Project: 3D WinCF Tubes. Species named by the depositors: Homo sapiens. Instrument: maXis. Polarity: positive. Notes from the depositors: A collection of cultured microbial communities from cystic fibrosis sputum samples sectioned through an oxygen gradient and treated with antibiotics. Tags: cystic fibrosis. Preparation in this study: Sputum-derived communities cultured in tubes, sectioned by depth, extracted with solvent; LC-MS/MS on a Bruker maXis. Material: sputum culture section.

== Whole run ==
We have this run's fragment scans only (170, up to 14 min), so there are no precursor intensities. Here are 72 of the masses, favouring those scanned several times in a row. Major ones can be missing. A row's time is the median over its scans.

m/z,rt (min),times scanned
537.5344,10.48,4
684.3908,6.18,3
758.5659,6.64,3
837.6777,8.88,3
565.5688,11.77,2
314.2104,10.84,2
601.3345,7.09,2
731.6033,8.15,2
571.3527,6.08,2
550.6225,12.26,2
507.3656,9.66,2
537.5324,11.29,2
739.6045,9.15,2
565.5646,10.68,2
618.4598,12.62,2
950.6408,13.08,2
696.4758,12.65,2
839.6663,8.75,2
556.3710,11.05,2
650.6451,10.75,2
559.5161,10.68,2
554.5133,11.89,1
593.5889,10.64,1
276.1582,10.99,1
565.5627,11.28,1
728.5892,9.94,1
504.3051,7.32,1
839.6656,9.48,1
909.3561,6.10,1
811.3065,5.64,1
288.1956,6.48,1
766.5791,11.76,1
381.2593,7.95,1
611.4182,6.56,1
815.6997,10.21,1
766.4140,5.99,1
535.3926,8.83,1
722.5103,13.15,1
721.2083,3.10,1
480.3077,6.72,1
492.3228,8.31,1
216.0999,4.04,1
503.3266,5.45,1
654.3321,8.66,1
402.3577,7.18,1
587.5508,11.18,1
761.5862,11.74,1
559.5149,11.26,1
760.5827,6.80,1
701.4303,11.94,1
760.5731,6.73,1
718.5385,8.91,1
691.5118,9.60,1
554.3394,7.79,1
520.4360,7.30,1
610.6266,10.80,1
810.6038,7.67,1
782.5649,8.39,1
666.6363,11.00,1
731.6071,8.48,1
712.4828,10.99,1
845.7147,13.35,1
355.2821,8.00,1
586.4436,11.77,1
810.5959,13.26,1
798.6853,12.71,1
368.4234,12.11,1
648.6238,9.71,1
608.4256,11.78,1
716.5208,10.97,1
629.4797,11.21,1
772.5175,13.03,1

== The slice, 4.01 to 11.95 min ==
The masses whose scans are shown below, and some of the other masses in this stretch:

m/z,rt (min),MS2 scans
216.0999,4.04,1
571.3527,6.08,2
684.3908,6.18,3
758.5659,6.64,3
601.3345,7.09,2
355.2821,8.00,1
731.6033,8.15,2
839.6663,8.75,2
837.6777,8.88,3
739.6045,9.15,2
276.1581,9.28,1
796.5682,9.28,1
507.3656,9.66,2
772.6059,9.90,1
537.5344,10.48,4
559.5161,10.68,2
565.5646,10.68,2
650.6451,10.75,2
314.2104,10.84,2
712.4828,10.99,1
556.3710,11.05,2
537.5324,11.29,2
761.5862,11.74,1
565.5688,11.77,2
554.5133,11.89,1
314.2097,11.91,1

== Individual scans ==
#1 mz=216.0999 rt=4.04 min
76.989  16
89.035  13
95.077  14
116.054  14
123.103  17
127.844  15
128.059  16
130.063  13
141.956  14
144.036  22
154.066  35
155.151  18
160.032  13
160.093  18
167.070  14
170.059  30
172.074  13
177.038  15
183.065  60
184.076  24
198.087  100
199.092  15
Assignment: Precursor loses C2H6O to 170.059. Ion formula C13H14NO2+; adduct and structure open. A better scan would help confirm this. Some main peaks are unassigned, so the spectrum may be mixed.

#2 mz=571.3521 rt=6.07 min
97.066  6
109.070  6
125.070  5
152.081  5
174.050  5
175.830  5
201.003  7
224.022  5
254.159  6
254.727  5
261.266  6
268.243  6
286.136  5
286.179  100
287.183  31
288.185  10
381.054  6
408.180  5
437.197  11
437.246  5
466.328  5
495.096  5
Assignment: Ion formula probably C36H47N2O4+. Another ion of the same compound would help confirm this.

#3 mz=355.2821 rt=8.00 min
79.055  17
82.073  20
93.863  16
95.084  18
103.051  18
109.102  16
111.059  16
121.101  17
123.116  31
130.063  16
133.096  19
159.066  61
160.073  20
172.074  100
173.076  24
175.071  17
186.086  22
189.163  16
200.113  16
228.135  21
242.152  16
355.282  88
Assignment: By mass alone: 133.096 C5H13N2O2+, 123.116 C9H15+, 121.101 C9H13+, 109.102 C8H13+, 79.055 C6H7+.

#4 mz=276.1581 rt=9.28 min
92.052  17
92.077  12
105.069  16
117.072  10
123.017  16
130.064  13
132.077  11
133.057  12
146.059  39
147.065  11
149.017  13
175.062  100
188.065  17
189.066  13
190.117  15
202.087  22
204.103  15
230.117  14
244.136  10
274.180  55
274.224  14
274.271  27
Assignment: Precursor loses C2H6O to 230.117. Ion formula probably C16H22NO3+.

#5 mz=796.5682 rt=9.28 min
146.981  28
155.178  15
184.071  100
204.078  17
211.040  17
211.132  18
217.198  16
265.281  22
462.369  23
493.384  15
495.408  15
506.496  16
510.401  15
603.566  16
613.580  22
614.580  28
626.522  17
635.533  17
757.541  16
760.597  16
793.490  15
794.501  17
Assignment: By mass alone: 155.178 C11H23+.

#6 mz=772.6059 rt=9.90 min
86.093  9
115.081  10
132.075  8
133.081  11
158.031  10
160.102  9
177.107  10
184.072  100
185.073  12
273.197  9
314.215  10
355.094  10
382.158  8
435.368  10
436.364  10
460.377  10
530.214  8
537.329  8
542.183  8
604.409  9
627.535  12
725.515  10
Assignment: No annotation.

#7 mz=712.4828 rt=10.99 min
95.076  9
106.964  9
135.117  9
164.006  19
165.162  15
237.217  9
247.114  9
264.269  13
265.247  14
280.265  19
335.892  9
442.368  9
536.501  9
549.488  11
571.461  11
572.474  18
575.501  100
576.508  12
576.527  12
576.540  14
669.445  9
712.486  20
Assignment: Precursor loses C2H8NO4P to 571.461. Ion formula probably C37H72NNaO8P+. Another ion of the same compound would help confirm this.

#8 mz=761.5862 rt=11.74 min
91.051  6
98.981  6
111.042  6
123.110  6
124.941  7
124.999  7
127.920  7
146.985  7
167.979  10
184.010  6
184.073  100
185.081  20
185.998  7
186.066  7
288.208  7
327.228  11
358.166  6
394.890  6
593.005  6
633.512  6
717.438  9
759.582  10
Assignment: Tentatively the lipid PC 34:1 (C42H82NO8P, [M+H]+). The selected precursor is its M+1 isotope peak.

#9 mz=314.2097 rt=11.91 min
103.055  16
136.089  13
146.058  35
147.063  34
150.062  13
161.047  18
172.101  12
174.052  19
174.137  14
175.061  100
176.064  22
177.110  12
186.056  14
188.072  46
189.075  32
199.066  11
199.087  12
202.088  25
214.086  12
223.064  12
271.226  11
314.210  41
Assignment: Fragments: 214.086 C13H12NO2+, 186.056 C11H8NO2+, 103.055 C8H7+. Ion formula probably C20H28NO2+. Some main peaks are unassigned, so the spectrum may be mixed.

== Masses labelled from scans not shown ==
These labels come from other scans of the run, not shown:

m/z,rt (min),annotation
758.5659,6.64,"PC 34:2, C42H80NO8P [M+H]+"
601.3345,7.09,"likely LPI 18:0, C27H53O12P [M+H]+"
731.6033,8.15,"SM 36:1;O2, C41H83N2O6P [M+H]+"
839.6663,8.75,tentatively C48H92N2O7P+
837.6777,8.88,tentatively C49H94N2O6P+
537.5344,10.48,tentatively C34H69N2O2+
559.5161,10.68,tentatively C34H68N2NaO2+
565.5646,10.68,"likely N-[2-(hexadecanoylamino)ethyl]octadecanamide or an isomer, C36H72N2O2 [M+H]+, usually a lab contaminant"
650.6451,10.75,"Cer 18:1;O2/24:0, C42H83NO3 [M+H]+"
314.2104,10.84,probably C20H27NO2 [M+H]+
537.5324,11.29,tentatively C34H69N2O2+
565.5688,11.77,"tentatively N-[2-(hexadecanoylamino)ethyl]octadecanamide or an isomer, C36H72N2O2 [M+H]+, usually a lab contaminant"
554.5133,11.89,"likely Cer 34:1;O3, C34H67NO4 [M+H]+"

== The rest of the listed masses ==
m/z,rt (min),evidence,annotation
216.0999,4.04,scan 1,probably C13H14NO2+ (the spectrum may be mixed)
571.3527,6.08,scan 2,tentatively C36H47N2O4+
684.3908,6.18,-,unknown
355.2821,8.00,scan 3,unknown
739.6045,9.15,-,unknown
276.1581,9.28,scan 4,tentatively C16H22NO3+
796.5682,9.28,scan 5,unknown
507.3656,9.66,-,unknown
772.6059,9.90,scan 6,unknown
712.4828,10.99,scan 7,tentatively C37H72NNaO8P+
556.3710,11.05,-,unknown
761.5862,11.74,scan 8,perhaps an isotope peak of C42H83NO8P+
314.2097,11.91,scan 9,tentatively C20H28NO2+ (the spectrum may be mixed)